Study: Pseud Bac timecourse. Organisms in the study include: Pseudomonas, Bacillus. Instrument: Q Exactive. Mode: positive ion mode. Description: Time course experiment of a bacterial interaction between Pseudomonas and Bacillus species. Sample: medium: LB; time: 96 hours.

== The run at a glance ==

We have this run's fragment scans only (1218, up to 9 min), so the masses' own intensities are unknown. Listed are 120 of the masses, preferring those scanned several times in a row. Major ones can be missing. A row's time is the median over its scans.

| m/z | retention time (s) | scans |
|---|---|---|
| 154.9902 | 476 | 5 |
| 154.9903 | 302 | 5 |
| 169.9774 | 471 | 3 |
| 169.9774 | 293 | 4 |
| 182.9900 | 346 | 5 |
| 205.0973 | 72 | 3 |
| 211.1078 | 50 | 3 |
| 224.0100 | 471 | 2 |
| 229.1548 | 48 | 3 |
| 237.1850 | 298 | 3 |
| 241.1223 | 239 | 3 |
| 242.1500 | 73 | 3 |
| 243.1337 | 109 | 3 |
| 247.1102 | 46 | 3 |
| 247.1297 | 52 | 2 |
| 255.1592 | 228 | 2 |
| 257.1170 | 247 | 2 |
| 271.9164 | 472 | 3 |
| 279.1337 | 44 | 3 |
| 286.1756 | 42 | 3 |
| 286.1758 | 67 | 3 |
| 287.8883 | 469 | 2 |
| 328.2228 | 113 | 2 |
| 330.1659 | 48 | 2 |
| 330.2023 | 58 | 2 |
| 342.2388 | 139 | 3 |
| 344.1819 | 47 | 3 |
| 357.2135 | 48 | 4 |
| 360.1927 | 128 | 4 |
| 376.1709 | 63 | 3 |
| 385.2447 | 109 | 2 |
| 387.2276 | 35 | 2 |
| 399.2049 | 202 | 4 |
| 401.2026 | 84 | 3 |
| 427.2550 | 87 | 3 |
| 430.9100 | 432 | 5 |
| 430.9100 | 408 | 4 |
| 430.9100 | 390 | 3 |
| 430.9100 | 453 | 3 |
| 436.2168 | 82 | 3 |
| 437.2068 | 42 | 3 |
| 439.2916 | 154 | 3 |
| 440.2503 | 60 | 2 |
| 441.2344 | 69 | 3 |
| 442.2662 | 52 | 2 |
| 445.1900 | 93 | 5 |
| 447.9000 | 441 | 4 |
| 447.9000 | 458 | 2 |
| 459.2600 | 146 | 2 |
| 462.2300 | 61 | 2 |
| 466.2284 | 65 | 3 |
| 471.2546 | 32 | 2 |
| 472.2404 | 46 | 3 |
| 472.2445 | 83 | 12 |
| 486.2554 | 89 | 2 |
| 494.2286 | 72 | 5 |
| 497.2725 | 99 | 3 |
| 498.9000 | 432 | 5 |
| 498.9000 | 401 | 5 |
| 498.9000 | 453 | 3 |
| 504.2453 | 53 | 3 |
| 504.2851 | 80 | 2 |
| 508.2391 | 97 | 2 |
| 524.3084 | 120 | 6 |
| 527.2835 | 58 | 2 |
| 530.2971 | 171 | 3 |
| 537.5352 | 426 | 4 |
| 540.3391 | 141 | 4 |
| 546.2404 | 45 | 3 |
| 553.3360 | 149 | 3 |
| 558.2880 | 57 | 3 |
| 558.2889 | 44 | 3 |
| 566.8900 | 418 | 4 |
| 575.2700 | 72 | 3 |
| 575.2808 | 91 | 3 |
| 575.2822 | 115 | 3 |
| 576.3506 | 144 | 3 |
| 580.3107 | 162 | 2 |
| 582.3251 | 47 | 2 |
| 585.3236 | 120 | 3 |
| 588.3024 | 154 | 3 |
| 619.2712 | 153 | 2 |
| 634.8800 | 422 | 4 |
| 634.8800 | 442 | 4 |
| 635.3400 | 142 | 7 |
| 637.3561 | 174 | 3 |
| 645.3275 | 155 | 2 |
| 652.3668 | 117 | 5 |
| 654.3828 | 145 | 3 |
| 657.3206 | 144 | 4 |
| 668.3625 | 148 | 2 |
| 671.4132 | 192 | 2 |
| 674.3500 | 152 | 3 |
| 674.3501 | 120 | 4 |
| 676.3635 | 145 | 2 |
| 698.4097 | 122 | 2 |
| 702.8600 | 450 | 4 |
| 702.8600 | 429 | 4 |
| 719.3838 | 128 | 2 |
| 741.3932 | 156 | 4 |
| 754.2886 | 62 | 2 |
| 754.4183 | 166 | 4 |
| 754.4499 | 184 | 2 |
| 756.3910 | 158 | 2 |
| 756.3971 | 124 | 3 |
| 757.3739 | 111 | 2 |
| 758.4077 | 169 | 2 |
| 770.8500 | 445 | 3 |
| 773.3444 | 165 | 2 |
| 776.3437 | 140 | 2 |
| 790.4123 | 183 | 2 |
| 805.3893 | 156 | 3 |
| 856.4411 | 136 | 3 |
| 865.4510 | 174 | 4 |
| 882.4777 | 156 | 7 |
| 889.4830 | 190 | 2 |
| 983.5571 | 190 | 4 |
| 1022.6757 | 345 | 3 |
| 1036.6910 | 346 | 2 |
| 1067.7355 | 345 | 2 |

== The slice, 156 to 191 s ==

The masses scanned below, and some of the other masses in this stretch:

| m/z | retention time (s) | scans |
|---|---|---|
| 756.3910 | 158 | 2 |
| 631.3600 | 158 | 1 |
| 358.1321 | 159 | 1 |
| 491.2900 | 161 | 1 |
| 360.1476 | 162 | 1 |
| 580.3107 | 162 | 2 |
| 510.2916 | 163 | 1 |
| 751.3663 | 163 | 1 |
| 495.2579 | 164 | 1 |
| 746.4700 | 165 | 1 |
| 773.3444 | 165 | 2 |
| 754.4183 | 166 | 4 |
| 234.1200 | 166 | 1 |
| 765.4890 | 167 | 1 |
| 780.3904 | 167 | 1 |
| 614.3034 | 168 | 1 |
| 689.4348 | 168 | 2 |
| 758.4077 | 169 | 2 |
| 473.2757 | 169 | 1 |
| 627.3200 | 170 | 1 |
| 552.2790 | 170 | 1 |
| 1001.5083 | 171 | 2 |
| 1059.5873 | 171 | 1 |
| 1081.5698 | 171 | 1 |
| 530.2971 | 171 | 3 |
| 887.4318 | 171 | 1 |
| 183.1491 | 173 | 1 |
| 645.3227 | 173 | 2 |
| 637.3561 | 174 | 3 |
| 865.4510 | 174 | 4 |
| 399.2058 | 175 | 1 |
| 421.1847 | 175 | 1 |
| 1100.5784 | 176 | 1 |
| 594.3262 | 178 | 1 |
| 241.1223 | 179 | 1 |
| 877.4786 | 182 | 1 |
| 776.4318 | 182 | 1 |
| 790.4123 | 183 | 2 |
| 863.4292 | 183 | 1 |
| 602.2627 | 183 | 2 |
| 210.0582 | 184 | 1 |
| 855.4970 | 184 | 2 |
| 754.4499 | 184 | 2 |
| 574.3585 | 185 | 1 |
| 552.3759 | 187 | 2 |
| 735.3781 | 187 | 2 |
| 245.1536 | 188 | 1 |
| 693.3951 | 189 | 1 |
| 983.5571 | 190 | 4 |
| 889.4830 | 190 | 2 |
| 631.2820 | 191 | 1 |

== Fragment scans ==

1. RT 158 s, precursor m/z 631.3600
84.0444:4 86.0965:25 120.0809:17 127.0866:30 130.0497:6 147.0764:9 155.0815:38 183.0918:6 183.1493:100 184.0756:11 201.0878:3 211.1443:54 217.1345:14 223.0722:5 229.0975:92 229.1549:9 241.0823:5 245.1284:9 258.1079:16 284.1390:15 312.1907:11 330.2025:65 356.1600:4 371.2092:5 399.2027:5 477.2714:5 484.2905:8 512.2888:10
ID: Low-mass fragments fit 155.0815 C7H11N2O2+, 147.0764 C5H11N2O3+, 130.0497 C5H8NO3+, 127.0866 C6H11N2O+, 120.0809 C8H10N+, 86.0965 C5H12N+. Formula candidates: C34H51N2O9+, score 0.15. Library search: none.

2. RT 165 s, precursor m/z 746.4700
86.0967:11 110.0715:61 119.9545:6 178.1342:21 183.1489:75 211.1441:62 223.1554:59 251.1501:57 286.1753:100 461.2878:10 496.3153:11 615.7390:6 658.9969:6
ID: Low-mass fragments fit 110.0715 C5H8N3+, 86.0967 C5H12N+. Formula: undetermined. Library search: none.

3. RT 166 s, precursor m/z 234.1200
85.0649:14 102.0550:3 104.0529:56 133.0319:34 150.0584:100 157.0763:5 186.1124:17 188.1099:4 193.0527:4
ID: Low-mass fragments fit 85.0649 C5H9O+. Formula: undetermined. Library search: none.

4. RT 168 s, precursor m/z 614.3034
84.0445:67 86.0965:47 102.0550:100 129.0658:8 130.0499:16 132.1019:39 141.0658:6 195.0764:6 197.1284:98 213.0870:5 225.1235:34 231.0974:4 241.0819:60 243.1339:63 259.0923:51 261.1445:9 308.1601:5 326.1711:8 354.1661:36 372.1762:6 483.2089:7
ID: Likely formula C27H43N5O11 ([M+H]+, ion C27H44N5O11+). Confidence 0.96. Likely class: Polypeptides.
Structure candidates for C27H43N5O11 [M+H]+, most likely first: CC(C)CC(NC(=O)C(CCC(=O)O)NC(=O)C(CCC(=O)O)NC(=O)C(CC(C)C)NC(=O)C1CCC(=O)N1)C(=O)O (in silico) 11%; CCC(C)C(NC(=O)C(CCC(=O)O)NC(=O)C(CCC(=O)O)NC(=O)C(NC(=O)C1CCC(=O)N1)C(C)CC)C(=O)O (in silico) 5%; none of these 84%
Peak formulas, by exact mass: 483.2089 C21H31N4O9+; 372.1762 C16H26N3O7+; 354.1661 C16H24N3O6+; 326.1711 C15H24N3O5+; 308.1601 C15H22N3O4+; 261.1445 C11H21N2O5+; 259.0923 C10H15N2O6+; 243.1339 C11H19N2O4+; 241.0819 C10H13N2O5+; 231.0974 C9H15N2O5+; 225.1235 C11H17N2O3+; 213.0870 C9H13N2O4+; 197.1284 C10H17N2O2+; 195.0764 C9H11N2O3+; 141.0658 C6H9N2O2+; 132.1019 C6H14NO2+; 130.0499 C5H8NO3+; 129.0658 C5H9N2O2+; 102.0550 C4H8NO2+; 86.0965 C5H12N+; 84.0445 C4H6NO+

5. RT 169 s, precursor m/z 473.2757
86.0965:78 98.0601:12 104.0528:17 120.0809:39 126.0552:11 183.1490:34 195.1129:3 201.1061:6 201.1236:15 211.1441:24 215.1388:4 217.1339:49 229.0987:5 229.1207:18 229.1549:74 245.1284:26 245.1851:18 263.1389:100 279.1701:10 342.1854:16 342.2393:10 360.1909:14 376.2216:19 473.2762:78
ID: Likely formula C25H36N4O5 ([M+H]+, ion C25H37N4O5+). Confidence 0.97. Likely class: Polypeptides.
Structure candidates for C25H36N4O5 [M+H]+, most likely first: CCC(C)C(NC(=O)C1CCCN1C(=O)C1CCCN1C(=O)C(N)Cc1ccccc1)C(=O)O (in silico) 8%; CC(C)CC(NC(=O)C1CCCN1C(=O)C1CCCN1C(=O)C(N)Cc1ccccc1)C(=O)O (in silico) 3%; none of these 89%
Peak formulas, by exact mass: 473.2762 precursor; 376.2216 C20H30N3O4+; 360.1909 C19H26N3O4+; 342.2393 C17H32N3O4+; 342.1854 C24H24NO+; 279.1701 C15H23N2O3+; 263.1389 C14H19N2O3+; 245.1851 C12H25N2O3+; 245.1284 C14H17N2O2+; 229.1549 C11H21N2O3+; 229.1207 C13H15N3O+•; 217.1339 C13H17N2O+; 211.1441 C11H19N2O2+; 201.1236 C9H17N2O3+; 183.1490 C10H19N2O+; 126.0552 C6H8NO2+; 120.0809 C8H10N+; 98.0601 C5H8NO+; 86.0965 C5H12N+

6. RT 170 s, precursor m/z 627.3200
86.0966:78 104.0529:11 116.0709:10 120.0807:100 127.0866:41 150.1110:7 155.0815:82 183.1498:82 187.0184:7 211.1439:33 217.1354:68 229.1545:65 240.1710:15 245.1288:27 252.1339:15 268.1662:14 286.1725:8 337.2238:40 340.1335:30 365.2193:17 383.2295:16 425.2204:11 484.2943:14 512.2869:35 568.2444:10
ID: Likely formula C28H46N6O8S ([M+H]+, ion C28H47N6O8S+). A better scan would help confirm this. Confidence 0.73.
Peak formulas, by exact mass: 568.2444 C25H38N5O8S+; 512.2869 C27H38N5O5+; 383.2295 C18H31N4O5+; 365.2193 C18H29N4O4+; 286.1725 C8H24N5O6+; 268.1662 C13H22N3O3+; 252.1339 C12H18N3O3+; 245.1288 C14H17N2O2+; 240.1710 C12H22N3O2+; 229.1545 C11H21N2O3+; 211.1439 C11H19N2O2+; 183.1498 C10H19N2O+; 155.0815 C7H11N2O2+; 127.0866 C6H11N2O+; 120.0807 C8H10N+; 116.0709 C5H10NO2+; 104.0529 C4H10NS+; 86.0966 C5H12N+

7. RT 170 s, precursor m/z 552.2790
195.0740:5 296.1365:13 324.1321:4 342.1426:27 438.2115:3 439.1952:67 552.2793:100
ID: Tentatively CC(C)CC(NC(=O)C1CCCN1C(=O)C(Cc1ccccc1)NC(=O)C1CCCN1C(=O)CN)C(=O)O or a related isomer (C27H39N5O6, [M+Na]+). Confidence 0.52. Likely class: Polypeptides.
Peak formulas, by exact mass: 552.2793 precursor; 439.1952 C21H28N4NaO5+; 438.2115 C21H29N5NaO4+; 324.1321 C16H19N3NaO3+; 195.0740 C7H12N2NaO3+

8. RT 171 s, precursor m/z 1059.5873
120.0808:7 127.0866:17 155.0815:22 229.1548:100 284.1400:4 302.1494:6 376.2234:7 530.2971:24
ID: Elutes with scan 7, and the two masses fit one molecule, C27H39N5O6, as [M+Na]+ there and [2M+H]+ here. That would make the ion C54H79N10O12+.
Peak formulas, by exact mass: 302.1494 C16H20N3O3+; 284.1400 C16H18N3O2+; 229.1548 C11H21N2O3+; 155.0815 C7H11N2O2+; 127.0866 C6H11N2O+; 120.0808 C8H10N+

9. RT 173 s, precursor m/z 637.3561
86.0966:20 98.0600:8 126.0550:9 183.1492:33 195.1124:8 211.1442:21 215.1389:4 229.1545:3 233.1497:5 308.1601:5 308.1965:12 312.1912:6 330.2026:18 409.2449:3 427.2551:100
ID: Likely formula C30H48N6O9 ([M+H]+, ion C30H49N6O9+). Confidence 0.97. Likely class: Polypeptides.
Structure candidates for C30H48N6O9 [M+H]+, most likely first: CCC(C)C(NC(=O)C1CCCN1C(=O)C1CCCN1C(=O)C(NC(=O)C1CCC(=O)N1)C(C)C)C(=O)NC(C(=O)O)C(C)O (in silico) 7%; CC(C)CC(NC(=O)C1CCCN1C(=O)C1CCCN1C(=O)C(NC(=O)C1CCC(=O)N1)C(C)C)C(=O)NC(C(=O)O)C(C)O (in silico) 7%; none of these 86%
Peak formulas, by exact mass: 427.2551 C20H35N4O6+; 330.2026 C15H28N3O5+; 312.1912 C15H26N3O4+; 308.1965 C16H26N3O3+; 308.1601 C15H22N3O4+; 233.1497 C10H21N2O4+; 211.1442 C11H19N2O2+; 195.1124 C10H15N2O2+; 183.1492 C10H19N2O+; 126.0550 C6H8NO2+; 98.0600 C5H8NO+; 86.0966 C5H12N+

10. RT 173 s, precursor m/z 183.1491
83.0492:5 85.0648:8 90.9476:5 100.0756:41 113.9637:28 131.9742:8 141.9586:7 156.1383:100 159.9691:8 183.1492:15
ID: Likely formula C10H18N2O ([M+H]+, ion C10H19N2O+). Confidence 0.95.
Peak formulas, by exact mass: 183.1492 precursor; 156.1383 C9H18NO+; 100.0756 C5H10NO+; 85.0648 C5H9O+; 83.0492 C5H7O+

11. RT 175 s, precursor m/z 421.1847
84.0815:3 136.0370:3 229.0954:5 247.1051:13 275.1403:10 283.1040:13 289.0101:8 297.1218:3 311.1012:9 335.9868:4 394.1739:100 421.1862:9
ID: Likely formula C21H26N4O4 ([M+Na]+, ion C21H26N4NaO4+). Confidence 0.98.
Peak formulas, by exact mass: 421.1862 precursor; 394.1739 C20H25N3NaO4+; 311.1012 C15H16N2NaO4+; 247.1051 C11H16N2NaO3+; 229.0954 C11H14N2NaO2+

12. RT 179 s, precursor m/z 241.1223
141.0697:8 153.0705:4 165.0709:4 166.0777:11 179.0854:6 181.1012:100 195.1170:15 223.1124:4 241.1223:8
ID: Composition C16H17O2+; not identified further. Confidence 1.00.
Peak formulas, by exact mass: 241.1223 precursor; 223.1124 C16H15O+; 195.1170 C15H15+; 181.1012 C14H13+; 179.0854 C14H11+; 166.0777 C13H10+•; 141.0697 C11H9+

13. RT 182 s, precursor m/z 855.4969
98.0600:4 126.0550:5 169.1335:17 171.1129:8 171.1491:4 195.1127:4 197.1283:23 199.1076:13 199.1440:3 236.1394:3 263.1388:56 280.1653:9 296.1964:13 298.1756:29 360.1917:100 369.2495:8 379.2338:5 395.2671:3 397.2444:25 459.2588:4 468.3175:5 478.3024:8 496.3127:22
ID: Tentatively CC(C)C(NC(=O)C(NC(=O)C1CCCN1C(=O)C(N)C(C)O)C(C)C)C(=O)NC(C(=O)N1CCCC1C(=O)N1CCCC1C(=O)NC(Cc1ccccc1)C(=O)O)C(C)C or a related isomer (C43H66N8O10, [M+H]+). Confidence 0.64. Likely class: Polypeptides.
Peak formulas, by exact mass: 298.1756 C14H24N3O4+; 296.1964 C15H26N3O3+; 280.1653 C14H22N3O3+; 263.1388 C14H19N2O3+; 199.1076 C9H15N2O3+; 197.1283 C10H17N2O2+; 171.1129 C8H15N2O2+; 169.1335 C9H17N2O+; 126.0550 C6H8NO2+; 98.0600 C5H8NO+

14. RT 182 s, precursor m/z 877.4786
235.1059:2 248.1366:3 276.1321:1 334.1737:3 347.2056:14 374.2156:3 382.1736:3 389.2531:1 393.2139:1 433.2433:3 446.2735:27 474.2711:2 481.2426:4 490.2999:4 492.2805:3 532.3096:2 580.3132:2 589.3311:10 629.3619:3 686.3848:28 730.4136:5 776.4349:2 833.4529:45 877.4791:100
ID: Comes out with scan 13, and the two masses fit one molecule, C43H66N8O10, as [M+H]+ there and [M+Na]+ here. That would make the ion C43H66N8NaO10+.
Structure candidates for C43H66N8O10 [M+Na]+, most likely first: CC(C)C(NC(=O)C(NC(=O)C1CCCN1C(=O)C(N)C(C)O)C(C)C)C(=O)NC(C(=O)N1CCCC1C(=O)N1CCCC1C(=O)NC(Cc1ccccc1)C(=O)O)C(C)C 48%; none of these 52%

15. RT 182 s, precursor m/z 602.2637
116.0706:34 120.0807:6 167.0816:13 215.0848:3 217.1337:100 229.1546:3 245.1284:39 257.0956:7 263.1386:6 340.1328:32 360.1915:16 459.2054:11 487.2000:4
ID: Likely formula C29H39N5O7S ([M+H]+, ion C29H40N5O7S+). Confidence 1.00.
Structure candidates for C29H39N5O7S [M+H]+, most likely first: CSCCC(NC(=O)C1CCC(=O)N1)C(=O)N1CCCC1C(=O)NC(Cc1ccccc1)C(=O)N1CCCC1C(=O)O (in silico) 22%; none of these 78%
Peak formulas, by exact mass: 459.2054 C23H31N4O4S+; 340.1328 C15H22N3O4S+; 263.1386 C14H19N2O3+; 245.1284 C14H17N2O2+; 217.1337 C13H17N2O+; 167.0816 C8H11N2O2+; 120.0807 C8H10N+; 116.0706 C5H10NO2+

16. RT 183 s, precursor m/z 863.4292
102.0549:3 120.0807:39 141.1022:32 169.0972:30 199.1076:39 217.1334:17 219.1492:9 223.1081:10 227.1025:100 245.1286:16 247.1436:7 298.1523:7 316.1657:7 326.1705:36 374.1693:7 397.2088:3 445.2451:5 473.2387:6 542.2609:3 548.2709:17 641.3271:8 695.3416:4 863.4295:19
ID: Likely formula C43H58N8O11 ([M+H]+, ion C43H59N8O11+). Confidence 0.90.
Peak formulas, by exact mass: 863.4295 precursor; 548.2709 C26H38N5O8+; 326.1705 C15H24N3O5+; 316.1657 C17H22N3O3+; 247.1436 C14H19N2O2+; 245.1286 C14H17N2O2+; 227.1025 C10H15N2O4+; 223.1081 C11H15N2O3+; 219.1492 C13H19N2O+; 217.1334 C13H17N2O+; 199.1076 C9H15N2O3+; 169.0972 C8H13N2O2+; 141.1022 C7H13N2O+; 120.0807 C8H10N+

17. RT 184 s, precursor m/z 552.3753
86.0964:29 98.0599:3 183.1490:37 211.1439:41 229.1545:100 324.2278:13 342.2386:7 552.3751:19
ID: Likely formula C28H49N5O6 ([M+H]+, ion C28H50N5O6+). Confidence 1.00. Likely class: Carboxylic acids and derivatives.
Structure candidates for C28H49N5O6 [M+H]+, most likely first: CC(C)CC(N)C(=O)N1CCCC1C(=O)NC(CC(C)C)C(=O)N1CCCC1C(=O)NC(CC(C)C)C(=O)O 33%; CCC(C)C(N)C(=O)N1CCCC1C(=O)NC(C(=O)N1CCCC1C(=O)NC(C(=O)O)C(C)CC)C(C)CC (in silico) 10%; none of these 57%
Peak formulas, by exact mass: 552.3751 precursor; 342.2386 C17H32N3O4+; 324.2278 C17H30N3O3+; 229.1545 C11H21N2O3+; 211.1439 C11H19N2O2+; 183.1490 C10H19N2O+; 86.0964 C5H12N+

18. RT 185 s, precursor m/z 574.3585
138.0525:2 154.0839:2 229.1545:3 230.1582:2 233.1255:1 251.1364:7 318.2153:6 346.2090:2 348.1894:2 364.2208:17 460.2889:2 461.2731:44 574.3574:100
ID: Appears at about the same time as scan 17, and together they fit one molecule, C28H49N5O6, as [M+H]+ there and [M+Na]+ here. So this ion is probably C28H49N5NaO6+.
Structure candidates for C28H49N5O6 [M+Na]+, most likely first: CCC(C)C(N)C(=O)N1CCCC1C(=O)NC(C(=O)N1CCCC1C(=O)NC(C(=O)O)C(C)CC)C(C)CC (in silico) 14%; CC(C)CC(N)C(=O)N1CCCC1C(=O)NC(CC(C)C)C(=O)N1CCCC1C(=O)NC(CC(C)C)C(=O)O 7%; none of these 79%
Peak formulas, by exact mass: 574.3574 precursor; 461.2731 C22H38N4NaO5+; 460.2889 C22H39N5NaO4+; 318.2153 C16H29N3NaO2+; 251.1364 C11H20N2NaO3+; 229.1545 C11H21N2O3+; 138.0525 C5H9NNaO2+

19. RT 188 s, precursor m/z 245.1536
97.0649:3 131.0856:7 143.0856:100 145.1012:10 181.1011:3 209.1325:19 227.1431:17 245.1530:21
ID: Composition C16H21O2+; not identified further. Confidence 1.00.
Peak formulas, by exact mass: 245.1530 precursor; 227.1431 C16H19O+; 209.1325 C16H17+; 145.1012 C11H13+; 143.0856 C11H11+; 131.0856 C10H11+

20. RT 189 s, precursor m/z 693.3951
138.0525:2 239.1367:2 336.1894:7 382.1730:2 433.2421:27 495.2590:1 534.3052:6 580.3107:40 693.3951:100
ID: Likely formula C35H54N6O7 ([M+Na]+, ion C35H54N6NaO7+). Confidence 0.99. Likely class: Polypeptides.
Structure candidates for C35H54N6O7 [M+Na]+, most likely first: CC(C)CC(NC(=O)C(Cc1ccccc1)NC(=O)C1CCCN1C(=O)C1CCCN1C(=O)C(NC(=O)C(N)C(C)C)C(C)C)C(=O)O 45%; CCC(C)C(NC(=O)C(Cc1ccccc1)NC(=O)C1CCCN1C(=O)C1CCCN1C(=O)C(NC(=O)C(N)C(C)C)C(C)C)C(=O)O (in silico) 5%; none of these 50%
Peak formulas, by exact mass: 693.3951 precursor; 239.1367 C10H20N2NaO3+; 138.0525 C5H9NNaO2+

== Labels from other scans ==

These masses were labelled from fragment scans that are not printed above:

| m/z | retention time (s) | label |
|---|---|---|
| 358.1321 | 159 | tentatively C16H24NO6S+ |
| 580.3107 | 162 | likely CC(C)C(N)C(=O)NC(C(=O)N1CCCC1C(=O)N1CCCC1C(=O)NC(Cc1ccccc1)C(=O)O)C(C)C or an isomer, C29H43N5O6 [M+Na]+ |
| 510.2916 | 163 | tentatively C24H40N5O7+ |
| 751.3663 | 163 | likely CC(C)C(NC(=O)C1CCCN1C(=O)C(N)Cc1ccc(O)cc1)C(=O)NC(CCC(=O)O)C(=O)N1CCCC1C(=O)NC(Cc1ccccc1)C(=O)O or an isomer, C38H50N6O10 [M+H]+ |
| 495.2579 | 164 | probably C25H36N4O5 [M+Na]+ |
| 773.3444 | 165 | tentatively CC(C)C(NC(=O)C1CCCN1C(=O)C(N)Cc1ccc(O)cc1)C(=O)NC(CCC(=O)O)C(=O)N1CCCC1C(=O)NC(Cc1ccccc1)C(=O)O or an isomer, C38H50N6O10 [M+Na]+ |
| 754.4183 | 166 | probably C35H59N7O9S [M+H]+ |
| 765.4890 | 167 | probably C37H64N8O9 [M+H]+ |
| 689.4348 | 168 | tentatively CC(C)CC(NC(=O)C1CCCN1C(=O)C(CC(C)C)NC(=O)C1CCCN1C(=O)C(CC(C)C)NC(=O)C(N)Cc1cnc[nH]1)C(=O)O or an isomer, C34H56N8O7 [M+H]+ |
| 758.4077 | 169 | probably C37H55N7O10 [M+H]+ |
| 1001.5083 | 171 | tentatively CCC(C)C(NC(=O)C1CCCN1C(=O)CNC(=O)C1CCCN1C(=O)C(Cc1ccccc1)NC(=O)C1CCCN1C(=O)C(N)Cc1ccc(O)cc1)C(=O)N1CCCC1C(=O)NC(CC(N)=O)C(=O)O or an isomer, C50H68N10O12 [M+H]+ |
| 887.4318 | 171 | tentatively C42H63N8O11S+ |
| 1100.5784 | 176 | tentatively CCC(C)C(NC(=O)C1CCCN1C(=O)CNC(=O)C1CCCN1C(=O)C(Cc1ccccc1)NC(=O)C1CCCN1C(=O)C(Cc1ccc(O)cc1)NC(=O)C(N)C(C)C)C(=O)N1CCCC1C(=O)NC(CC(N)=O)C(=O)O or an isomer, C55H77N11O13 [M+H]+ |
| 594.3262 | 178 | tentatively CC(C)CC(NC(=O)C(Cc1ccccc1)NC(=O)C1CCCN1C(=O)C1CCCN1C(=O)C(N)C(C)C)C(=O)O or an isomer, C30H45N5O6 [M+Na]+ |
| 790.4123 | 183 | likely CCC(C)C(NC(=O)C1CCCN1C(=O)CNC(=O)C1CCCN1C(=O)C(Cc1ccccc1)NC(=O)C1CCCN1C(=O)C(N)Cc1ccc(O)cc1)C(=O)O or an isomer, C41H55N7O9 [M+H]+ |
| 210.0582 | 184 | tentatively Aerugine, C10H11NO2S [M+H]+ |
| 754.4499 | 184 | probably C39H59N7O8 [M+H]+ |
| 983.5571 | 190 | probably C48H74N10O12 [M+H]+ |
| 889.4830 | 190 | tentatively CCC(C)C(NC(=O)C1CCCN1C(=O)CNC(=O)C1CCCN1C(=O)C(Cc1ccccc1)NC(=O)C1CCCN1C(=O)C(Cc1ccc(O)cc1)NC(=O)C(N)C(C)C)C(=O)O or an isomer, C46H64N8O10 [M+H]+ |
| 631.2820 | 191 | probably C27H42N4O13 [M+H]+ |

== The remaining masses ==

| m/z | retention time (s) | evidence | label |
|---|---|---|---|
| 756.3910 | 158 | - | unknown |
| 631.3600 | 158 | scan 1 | unknown |
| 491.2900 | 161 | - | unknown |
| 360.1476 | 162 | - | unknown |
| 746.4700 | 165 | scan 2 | unknown |
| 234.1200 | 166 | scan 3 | unknown |
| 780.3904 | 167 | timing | probably [M+Na]+ of the molecule that gives 758.4077 (C37H55N7O10) |
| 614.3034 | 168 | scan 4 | probably C27H43N5O11 [M+H]+ |
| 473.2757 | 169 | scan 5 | probably C25H36N4O5 [M+H]+ |
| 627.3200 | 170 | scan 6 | probably C28H46N6O8S [M+H]+ |
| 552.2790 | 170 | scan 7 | tentatively CC(C)CC(NC(=O)C1CCCN1C(=O)C(Cc1ccccc1)NC(=O)C1CCCN1C(=O)CN)C(=O)O or an isomer, C27H39N5O6 [M+Na]+ |
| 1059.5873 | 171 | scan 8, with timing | probably [2M+H]+ of the molecule that gives 552.2790 (C27H39N5O6) |
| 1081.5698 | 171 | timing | probably [2M+Na]+ of the molecule that gives 552.2790 (C27H39N5O6) |
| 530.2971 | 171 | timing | probably [M+H]+ of the molecule that gives 552.2790 (C27H39N5O6) |
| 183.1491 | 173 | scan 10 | probably C10H18N2O [M+H]+ |
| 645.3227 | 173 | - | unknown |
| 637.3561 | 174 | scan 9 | probably C30H48N6O9 [M+H]+ |
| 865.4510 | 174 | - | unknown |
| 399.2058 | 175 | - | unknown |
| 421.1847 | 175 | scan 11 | probably C21H26N4O4 [M+Na]+ |
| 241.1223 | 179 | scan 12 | C16H17O2+ |
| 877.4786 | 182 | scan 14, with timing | probably [M+Na]+ of the molecule that gives 855.4970 (C43H66N8O10) |
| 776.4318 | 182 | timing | probably [M+Na]+ of the molecule that gives 754.4499 (C39H59N7O8) |
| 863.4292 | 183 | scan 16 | probably C43H58N8O11 [M+H]+ |
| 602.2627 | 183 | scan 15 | probably C29H39N5O7S [M+H]+ |
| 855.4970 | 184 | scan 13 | tentatively CC(C)C(NC(=O)C(NC(=O)C1CCCN1C(=O)C(N)C(C)O)C(C)C)C(=O)NC(C(=O)N1CCCC1C(=O)N1CCCC1C(=O)NC(Cc1ccccc1)C(=O)O)C(C)C or an isomer, C43H66N8O10 [M+H]+ |
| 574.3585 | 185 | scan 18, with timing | probably [M+Na]+ of the molecule that gives 552.3759 (C28H49N5O6) |
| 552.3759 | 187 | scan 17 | probably C28H49N5O6 [M+H]+ |
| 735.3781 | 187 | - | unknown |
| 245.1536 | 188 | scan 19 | C16H21O2+ |
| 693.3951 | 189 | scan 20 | probably C35H54N6O7 [M+Na]+ |

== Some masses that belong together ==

- At 169 s, 2 masses probably come from one molecule, C37H55N7O10: 758.4077 [M+H]+ and 780.3904 [M+Na]+.
- At 170 s, 4 masses probably come from one molecule, tentatively CC(C)CC(NC(=O)C1CCCN1C(=O)C(Cc1ccccc1)NC(=O)C1CCCN1C(=O)CN)C(=O)O or an isomer (C27H39N5O6): 552.2790 [M+Na]+, 530.2971 [M+H]+, 1059.5873 [2M+H]+ and 1081.5698 [2M+Na]+.
- At 184 s, 2 masses probably come from one molecule, tentatively CC(C)C(NC(=O)C(NC(=O)C1CCCN1C(=O)C(N)C(C)O)C(C)C)C(=O)NC(C(=O)N1CCCC1C(=O)N1CCCC1C(=O)NC(Cc1ccccc1)C(=O)O)C(C)C or an isomer (C43H66N8O10): 855.4970 [M+H]+ and 877.4786 [M+Na]+.
- At 184 s, 2 masses probably come from one molecule, C39H59N7O8: 754.4499 [M+H]+ and 776.4318 [M+Na]+.
- At 187 s, 2 masses probably come from one molecule, C28H49N5O6: 552.3759 [M+H]+ and 574.3585 [M+Na]+.